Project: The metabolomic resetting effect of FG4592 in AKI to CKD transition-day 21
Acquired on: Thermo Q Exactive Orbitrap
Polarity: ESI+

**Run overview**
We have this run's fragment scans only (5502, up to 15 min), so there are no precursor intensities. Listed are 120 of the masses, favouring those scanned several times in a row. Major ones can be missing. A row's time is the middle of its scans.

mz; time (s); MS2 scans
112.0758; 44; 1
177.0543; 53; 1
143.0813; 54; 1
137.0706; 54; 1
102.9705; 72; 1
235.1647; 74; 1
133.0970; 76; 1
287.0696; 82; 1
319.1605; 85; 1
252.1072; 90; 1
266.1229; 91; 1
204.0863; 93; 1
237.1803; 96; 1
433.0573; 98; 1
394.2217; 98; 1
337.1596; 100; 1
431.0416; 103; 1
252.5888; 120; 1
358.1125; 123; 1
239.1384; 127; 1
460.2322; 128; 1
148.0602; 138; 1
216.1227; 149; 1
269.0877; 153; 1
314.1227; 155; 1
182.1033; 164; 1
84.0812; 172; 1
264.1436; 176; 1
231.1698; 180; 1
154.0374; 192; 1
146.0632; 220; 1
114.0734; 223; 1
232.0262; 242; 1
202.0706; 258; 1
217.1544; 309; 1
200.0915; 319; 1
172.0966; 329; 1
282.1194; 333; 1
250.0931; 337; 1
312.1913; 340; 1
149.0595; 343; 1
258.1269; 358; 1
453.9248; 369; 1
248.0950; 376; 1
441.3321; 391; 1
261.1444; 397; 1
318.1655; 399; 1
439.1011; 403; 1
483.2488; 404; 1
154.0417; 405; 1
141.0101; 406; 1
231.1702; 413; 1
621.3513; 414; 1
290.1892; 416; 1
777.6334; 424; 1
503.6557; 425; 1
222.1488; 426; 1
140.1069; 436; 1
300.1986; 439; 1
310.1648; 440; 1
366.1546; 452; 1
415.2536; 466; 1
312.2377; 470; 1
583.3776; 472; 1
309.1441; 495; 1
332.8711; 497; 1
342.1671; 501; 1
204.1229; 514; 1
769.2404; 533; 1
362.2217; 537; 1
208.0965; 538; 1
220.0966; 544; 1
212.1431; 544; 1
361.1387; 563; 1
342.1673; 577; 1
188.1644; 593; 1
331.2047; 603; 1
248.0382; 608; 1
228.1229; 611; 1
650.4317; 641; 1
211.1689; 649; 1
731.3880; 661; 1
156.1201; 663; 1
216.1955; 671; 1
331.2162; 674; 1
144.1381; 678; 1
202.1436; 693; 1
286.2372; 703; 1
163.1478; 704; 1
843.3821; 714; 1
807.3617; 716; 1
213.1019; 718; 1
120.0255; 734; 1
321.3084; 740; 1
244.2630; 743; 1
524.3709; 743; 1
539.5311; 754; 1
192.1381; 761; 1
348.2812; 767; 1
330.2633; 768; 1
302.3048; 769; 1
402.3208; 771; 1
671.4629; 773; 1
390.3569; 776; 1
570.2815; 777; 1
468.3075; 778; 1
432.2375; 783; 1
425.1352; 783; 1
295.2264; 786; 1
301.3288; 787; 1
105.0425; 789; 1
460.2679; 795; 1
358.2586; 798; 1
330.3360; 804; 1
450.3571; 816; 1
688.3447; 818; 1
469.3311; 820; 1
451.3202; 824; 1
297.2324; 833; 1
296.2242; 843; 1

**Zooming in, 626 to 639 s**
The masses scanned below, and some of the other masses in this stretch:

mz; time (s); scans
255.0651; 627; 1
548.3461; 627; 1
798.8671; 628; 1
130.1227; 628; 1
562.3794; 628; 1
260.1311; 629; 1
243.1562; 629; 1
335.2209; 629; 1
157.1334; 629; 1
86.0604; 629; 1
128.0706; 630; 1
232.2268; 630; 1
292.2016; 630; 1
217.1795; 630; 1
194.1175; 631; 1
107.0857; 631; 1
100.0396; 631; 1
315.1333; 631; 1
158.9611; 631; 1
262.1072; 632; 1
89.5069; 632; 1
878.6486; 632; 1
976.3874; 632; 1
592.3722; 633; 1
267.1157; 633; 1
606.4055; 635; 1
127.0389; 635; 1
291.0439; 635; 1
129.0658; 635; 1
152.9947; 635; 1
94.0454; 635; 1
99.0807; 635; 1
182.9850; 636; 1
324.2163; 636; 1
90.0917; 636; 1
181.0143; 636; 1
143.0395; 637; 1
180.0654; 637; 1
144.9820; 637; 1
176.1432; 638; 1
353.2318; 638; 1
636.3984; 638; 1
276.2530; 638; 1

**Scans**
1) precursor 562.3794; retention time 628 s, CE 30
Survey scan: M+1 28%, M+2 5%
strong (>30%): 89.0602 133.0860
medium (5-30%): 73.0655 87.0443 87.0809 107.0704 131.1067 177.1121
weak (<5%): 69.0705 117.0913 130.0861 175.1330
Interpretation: C25H56NO12+; most likely C25H52O12 as [M+NH4]+. No structure assigned. Estimated probability 0.98. Class: Organooxygen compounds.
Candidates for C25H52O12 [M+NH4]+, with the chance of each: CCCOCCOCCOCCOCCOCCOCCOCCOCCOCCOCCOCCO: 0.43; CC(C)OCCOCCOCCOCCOCCOCCOCCOCCOCCOCCOCCO: 0.24; something else: 0.33
Annotated peaks: 69.0705 = C5H9+; 73.0655 = C4H9O+; 87.0443 = C4H7O2+; 87.0809 = C5H11O+; 89.0602 = C4H9O2+; 107.0704 = C4H11O3+; 117.0913 = C6H13O2+; 131.1067 = C7H15O2+; 133.0860 = C6H13O3+; 177.1121 = C8H17O4+

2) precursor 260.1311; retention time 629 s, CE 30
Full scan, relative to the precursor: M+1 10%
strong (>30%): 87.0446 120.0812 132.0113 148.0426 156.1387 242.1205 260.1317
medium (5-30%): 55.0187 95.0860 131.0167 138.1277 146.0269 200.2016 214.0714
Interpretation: Tentative composition C12H22NO3S+. Estimated probability 0.78.
Annotated peaks: 55.0187 = C3H3O+; 87.0446 = C4H7O2+; 95.0860 = C7H11+; 120.0812 = C8H10N+; 131.0167 = C5H7O2S+; 132.0113 = C4H6NO2S+; 138.1277 = C9H16N+; 146.0269 = C5H8NO2S+; 148.0426 = C5H10NO2S+; 156.1387 = C9H18NO+; 242.1205 = C12H20NO2S+; 260.1317 = precursor

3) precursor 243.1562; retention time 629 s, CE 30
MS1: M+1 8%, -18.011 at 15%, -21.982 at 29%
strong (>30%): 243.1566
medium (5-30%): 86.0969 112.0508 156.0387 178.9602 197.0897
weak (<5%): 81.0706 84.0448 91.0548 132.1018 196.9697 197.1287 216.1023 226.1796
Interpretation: By mass alone: 112.0508 C4H6N3O+.

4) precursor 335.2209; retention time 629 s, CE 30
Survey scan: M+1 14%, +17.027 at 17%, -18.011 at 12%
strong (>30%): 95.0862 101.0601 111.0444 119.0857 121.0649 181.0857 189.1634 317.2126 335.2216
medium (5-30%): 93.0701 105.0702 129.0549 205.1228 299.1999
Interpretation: Composition C20H31O4+; not identified further. Estimated probability 1.00.
Annotated peaks: 93.0701 = C7H9+; 95.0862 = C7H11+; 101.0601 = C5H9O2+; 105.0702 = C8H9+; 111.0444 = C6H7O2+; 119.0857 = C9H11+; 121.0649 = C8H9O+; 129.0549 = C6H9O3+; 181.0857 = C10H13O3+; 189.1634 = C14H21+; 205.1228 = C13H17O2+; 299.1999 = C20H27O2+; 317.2126 = C20H29O3+; 335.2216 = precursor

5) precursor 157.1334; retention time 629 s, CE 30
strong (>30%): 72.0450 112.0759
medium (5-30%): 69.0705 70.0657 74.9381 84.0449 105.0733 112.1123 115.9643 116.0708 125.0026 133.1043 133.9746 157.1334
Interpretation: C8H17N2O+; most likely C8H16N2O as [M+H]+. No structure assigned. Estimated probability 0.81. The spectrum may be mixed.
Annotated peaks: 69.0705 = C5H9+; 70.0657 = C4H8N+; 72.0450 = C3H6NO+; 84.0449 = C4H6NO+; 112.0759 = C6H10NO+; 112.1123 = C7H14N+; 157.1334 = precursor

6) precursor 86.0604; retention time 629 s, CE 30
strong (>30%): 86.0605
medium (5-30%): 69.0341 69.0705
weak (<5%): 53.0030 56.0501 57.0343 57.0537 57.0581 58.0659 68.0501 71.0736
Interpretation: C4H8NO+; most likely C4H7NO as [M+H]+. No structure assigned. Estimated probability 0.93.
Candidates, with the chance of each: 2-Pyrrolidinone, OC1=NCCC1 as [M+H]+: 0.12; gamma-Aminobutyric acid, NCCCC(=O)O as [M+H-H2O]+: 0.04; something else: 0.84
Annotated peaks: 56.0501 = C3H6N+; 57.0343 = C3H5O+; 58.0659 = C3H8N+; 68.0501 = C4H6N+; 69.0341 = C4H5O+; 86.0605 = precursor

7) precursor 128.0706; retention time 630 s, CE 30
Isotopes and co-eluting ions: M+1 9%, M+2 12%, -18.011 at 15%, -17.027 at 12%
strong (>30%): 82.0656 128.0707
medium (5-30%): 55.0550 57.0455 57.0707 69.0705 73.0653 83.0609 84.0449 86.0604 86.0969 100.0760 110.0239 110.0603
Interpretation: Tentative composition C6H10NO2+. Estimated probability 0.81.
Annotated peaks: 55.0550 = C4H7+; 57.0707 = C4H9+; 69.0705 = C5H9+; 73.0653 = C4H9O+; 82.0656 = C5H8N+; 84.0449 = C4H6NO+; 86.0604 = C4H8NO+; 100.0760 = C5H10NO+; 110.0603 = C6H8NO+; 128.0707 = precursor

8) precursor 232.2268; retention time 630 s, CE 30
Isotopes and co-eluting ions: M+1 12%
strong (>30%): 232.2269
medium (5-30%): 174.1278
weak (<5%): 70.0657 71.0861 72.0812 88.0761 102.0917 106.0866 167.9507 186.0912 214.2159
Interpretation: Composition C13H30NO2+; not identified further. Estimated probability 1.00.
Annotated peaks: 71.0861 = C5H11+; 214.2159 = C13H28NO+; 232.2269 = precursor

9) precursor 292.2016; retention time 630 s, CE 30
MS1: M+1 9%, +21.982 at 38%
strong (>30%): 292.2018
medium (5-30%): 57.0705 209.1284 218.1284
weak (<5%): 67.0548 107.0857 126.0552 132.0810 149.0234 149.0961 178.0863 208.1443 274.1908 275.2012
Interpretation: C16H26N3O2+; most likely C16H25N3O2 as [M+H]+. No structure assigned. Estimated probability 0.95. Class: Organonitrogen compounds.
Annotated peaks: 57.0705 = C4H9+; 67.0548 = C5H7+; 107.0857 = C8H11+; 126.0552 = C6H8NO2+; 132.0810 = C9H10N+; 149.0961 = C10H13O+; 178.0863 = C10H12NO2+; 208.1443 = C11H18N3O+; 209.1284 = C11H17N2O2+; 218.1284 = C12H16N3O+; 274.1908 = C16H24N3O+; 292.2018 = precursor

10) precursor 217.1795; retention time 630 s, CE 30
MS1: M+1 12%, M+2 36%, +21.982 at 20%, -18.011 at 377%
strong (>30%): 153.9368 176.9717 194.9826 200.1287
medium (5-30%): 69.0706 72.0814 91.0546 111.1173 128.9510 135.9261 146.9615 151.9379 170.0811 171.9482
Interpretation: C12H25O3+; most likely C12H24O3 as [M+H]+. No structure assigned. Some main peaks are unassigned, so the spectrum may be mixed.

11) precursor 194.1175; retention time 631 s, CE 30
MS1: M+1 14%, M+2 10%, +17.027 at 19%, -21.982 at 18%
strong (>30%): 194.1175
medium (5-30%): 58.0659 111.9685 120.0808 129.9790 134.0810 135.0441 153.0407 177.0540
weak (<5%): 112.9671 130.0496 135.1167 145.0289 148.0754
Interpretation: Composition C11H16NO2+; not identified further.

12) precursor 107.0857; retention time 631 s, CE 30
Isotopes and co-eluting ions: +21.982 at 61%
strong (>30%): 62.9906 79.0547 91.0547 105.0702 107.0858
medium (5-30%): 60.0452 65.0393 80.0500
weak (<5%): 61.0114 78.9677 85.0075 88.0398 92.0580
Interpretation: Composition C8H11+; not identified further.

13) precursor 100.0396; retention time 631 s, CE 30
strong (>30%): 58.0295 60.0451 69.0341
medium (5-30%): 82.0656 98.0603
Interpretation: C4H6NO2+; most likely C4H5NO2 as [M+H]+. No structure assigned. Estimated probability 0.81. The spectrum may be mixed.
Annotated peaks: 58.0295 = C2H4NO+

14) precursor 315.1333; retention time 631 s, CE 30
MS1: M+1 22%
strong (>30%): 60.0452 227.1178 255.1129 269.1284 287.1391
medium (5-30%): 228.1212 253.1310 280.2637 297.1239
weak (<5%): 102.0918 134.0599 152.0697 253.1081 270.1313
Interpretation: C17H19N2O4+; most likely C17H18N2O4 as [M+H]+. No structure assigned. Estimated probability 0.94.
Annotated peaks: 60.0452 = C2H6NO+; 102.0918 = C5H12NO+; 134.0599 = C8H8NO+; 227.1178 = C14H15N2O+; 255.1129 = C15H15N2O2+; 269.1284 = C16H17N2O2+; 287.1391 = C16H19N2O3+; 297.1239 = C17H17N2O3+

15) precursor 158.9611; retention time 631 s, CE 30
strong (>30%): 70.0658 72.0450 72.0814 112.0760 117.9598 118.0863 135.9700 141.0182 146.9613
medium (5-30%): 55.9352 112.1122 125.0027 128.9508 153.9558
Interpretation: No confident match or formula. The spectrum may be mixed.

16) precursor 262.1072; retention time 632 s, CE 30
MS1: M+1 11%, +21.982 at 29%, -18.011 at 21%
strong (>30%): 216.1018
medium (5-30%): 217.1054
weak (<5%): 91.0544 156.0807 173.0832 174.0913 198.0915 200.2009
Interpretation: C14H16NO4+; most likely C14H15NO4 as [M+H]+. No structure assigned. Estimated probability 0.96.
Annotated peaks: 91.0544 = C7H7+; 216.1018 = C13H14NO2+

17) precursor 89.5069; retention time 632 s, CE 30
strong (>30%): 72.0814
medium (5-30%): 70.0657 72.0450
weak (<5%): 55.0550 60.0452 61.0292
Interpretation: No annotation. The spectrum may be mixed.

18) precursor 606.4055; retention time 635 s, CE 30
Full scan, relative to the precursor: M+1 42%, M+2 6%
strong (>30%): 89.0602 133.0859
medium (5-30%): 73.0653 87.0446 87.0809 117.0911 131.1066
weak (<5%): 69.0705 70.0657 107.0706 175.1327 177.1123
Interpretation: C27H60NO13+; most likely C27H56O13 as [M+NH4]+. No structure assigned. Estimated probability 0.98. Class: Organooxygen compounds.
Candidates for C27H56O13 [M+NH4]+, with the chance of each: CCCOCCOCCOCCOCCOCCOCCOCCOCCOCCOCCOCCOCCO: 0.28; CC(C)OCCOCCOCCOCCOCCOCCOCCOCCOCCOCCOCCOCCO: 0.24; something else: 0.48
Annotated peaks: 69.0705 = C5H9+; 73.0653 = C4H9O+; 87.0446 = C4H7O2+; 87.0809 = C5H11O+; 89.0602 = C4H9O2+; 107.0706 = C4H11O3+; 117.0911 = C6H13O2+; 131.1066 = C7H15O2+; 133.0859 = C6H13O3+; 177.1123 = C8H17O4+

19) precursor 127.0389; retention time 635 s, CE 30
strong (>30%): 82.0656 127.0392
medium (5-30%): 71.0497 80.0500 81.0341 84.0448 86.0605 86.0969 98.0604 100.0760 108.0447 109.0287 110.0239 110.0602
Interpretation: By mass alone: 109.0287 C6H5O2+, 81.0341 C5H5O+, 71.0497 C4H7O+. The spectrum may be mixed.

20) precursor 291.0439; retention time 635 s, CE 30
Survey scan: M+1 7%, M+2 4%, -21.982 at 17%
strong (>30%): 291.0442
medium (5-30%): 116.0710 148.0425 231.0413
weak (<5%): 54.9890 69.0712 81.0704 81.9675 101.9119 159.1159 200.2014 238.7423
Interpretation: By mass alone: 81.0704 C6H9+. Formula candidates: C13H11N2O4S+, score 0.14.

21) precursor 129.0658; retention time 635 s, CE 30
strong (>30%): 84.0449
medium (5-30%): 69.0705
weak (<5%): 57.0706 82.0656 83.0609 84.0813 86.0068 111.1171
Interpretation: Likely Glutamine, NC(=O)CCC(N)C(=O)O (C5H10N2O3, [M+H-H2O]+). Estimated probability 0.85. Class: Carboxylic acids and derivatives. The spectrum may be mixed.
Candidates for C5H10N2O3 [M+H-H2O]+, with the chance of each: Glutamine, NC(=O)CCC(N)C(=O)O: 0.85; something else: 0.15
Annotated peaks: 84.0449 = C4H6NO+

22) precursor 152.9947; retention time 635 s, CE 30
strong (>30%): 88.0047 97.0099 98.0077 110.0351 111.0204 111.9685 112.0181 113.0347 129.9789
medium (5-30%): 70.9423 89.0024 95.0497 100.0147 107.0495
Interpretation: No annotation. The spectrum may be mixed.

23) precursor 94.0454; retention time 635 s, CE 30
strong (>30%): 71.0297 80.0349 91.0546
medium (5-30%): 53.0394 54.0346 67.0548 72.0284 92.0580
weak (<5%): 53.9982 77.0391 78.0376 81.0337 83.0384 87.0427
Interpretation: Unassigned.

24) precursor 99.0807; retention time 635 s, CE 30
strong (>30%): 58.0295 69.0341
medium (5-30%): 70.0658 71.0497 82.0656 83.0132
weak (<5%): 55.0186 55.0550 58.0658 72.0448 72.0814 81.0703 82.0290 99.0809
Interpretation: Tentative composition C6H11O+. Some main peaks are unassigned, so the spectrum may be mixed. The spectrum may be mixed.

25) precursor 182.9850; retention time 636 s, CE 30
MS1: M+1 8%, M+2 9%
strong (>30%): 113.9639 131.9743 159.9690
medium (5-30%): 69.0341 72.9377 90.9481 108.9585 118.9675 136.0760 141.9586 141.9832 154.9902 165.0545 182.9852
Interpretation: Reads as inorganic or metal-containing ion. Estimated probability 0.80.

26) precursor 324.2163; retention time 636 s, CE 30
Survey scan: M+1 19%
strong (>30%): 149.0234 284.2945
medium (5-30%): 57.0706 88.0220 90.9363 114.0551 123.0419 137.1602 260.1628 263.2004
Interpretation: Tentative composition C18H30NO4+. Estimated probability 0.87. Class: Benzene and substituted derivatives.
Annotated peaks: 57.0706 = C4H9+; 149.0234 = C8H5O3+; 263.2004 = C17H27O2+

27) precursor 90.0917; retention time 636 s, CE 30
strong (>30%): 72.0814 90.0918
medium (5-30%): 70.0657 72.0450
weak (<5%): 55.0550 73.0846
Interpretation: Likely Dimethylethanolamine, CN(C)CCO (C4H11NO, [M+H]+). Estimated probability 0.76. Class: Organonitrogen compounds. The spectrum may be mixed.
Candidates for C4H11NO [M+H]+, with the chance of each: Dimethylethanolamine, CN(C)CCO: 0.76; something else: 0.24
Annotated peaks: 72.0814 = C4H10N+; 90.0918 = precursor

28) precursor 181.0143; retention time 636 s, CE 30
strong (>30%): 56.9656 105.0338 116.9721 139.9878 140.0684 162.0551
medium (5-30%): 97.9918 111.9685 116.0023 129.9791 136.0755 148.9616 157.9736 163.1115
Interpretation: Reads as nickel adduct ion (NiC6H9N3+). Estimated probability 0.59. The spectrum may be mixed.

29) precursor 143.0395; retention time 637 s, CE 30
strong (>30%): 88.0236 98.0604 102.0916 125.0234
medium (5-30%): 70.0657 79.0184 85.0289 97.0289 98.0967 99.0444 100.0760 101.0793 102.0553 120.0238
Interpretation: By mass alone: 98.0604 C5H8NO+, 70.0657 C4H8N+. The spectrum may be mixed.

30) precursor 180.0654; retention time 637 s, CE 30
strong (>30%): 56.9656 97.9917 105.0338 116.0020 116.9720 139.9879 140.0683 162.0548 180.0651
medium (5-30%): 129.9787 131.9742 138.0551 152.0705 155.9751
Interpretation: Tentative composition C9H10NO3+. The spectrum may be mixed.

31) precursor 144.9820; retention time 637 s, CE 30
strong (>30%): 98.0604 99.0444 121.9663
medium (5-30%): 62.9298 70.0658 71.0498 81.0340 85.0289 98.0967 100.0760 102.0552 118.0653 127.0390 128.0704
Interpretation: No annotation. The spectrum may be mixed.

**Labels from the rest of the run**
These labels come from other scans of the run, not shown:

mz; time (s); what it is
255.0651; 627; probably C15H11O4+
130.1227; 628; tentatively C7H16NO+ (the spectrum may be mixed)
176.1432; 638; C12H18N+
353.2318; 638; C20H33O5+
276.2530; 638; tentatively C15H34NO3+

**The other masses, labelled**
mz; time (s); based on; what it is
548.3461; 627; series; probably an ethoxylated polymer, in a series 44.026 Da apart in neutral mass
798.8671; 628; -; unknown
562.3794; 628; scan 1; probably C25H52O12 [M+NH4]+, in a PEG-type series, so probably a contaminant
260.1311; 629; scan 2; tentatively C12H22NO3S+
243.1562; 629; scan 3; unknown
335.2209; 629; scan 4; C20H31O4+
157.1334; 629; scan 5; probably C8H16N2O [M+H]+ (the spectrum may be mixed)
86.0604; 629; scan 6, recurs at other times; probably C4H7NO [M+H]+ (perhaps background, or a peak's tail)
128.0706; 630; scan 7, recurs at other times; tentatively C6H10NO2+ (perhaps background, or a peak's tail)
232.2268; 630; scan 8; C13H30NO2+
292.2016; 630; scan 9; probably C16H25N3O2 [M+H]+
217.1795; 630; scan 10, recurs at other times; probably C12H24O3 [M+H]+ (the spectrum may be mixed) (perhaps background, or a peak's tail)
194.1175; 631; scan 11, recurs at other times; probably C11H16NO2+ (perhaps background, or a peak's tail)
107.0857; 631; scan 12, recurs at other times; probably C8H11+ (perhaps background, or a peak's tail)
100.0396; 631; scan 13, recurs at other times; probably C4H5NO2 [M+H]+ (the spectrum may be mixed) (perhaps background, or a peak's tail)
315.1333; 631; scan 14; probably C17H18N2O4 [M+H]+
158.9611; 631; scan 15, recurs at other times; unknown (perhaps background, or a peak's tail)
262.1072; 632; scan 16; probably C14H15NO4 [M+H]+
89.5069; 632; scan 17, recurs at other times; unknown (perhaps background, or a peak's tail)
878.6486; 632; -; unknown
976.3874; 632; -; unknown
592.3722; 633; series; probably an ethoxylated polymer, in a series 44.026 Da apart in neutral mass
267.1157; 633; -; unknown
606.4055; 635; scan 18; probably C27H56O13 [M+NH4]+, in a PEG-type series, so probably a contaminant
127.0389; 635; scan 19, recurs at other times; unknown (perhaps background, or a peak's tail)
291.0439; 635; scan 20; unknown
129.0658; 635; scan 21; likely Glutamine, C5H10N2O3 [M+H-H2O]+ (the spectrum may be mixed)
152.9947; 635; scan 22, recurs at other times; unknown (perhaps background, or a peak's tail)
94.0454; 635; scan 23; unknown
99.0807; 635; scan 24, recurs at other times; tentatively C6H11O+ (the spectrum may be mixed) (perhaps background, or a peak's tail)
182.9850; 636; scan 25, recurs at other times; probably an inorganic or metal-containing ion (perhaps background, or a peak's tail)
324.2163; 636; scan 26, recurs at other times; tentatively C18H30NO4+ (perhaps background, or a peak's tail)
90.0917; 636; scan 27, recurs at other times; likely Dimethylethanolamine, C4H11NO [M+H]+ (the spectrum may be mixed) (perhaps background, or a peak's tail)
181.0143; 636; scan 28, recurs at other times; probably a nickel adduct ion (perhaps background, or a peak's tail)
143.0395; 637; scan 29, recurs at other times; unknown (perhaps background, or a peak's tail)
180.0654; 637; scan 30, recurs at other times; tentatively C9H10NO3+ (the spectrum may be mixed) (perhaps background, or a peak's tail)
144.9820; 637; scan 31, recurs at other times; unknown (perhaps background, or a peak's tail)
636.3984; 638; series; probably an ethoxylated polymer, in a series 44.026 Da apart in neutral mass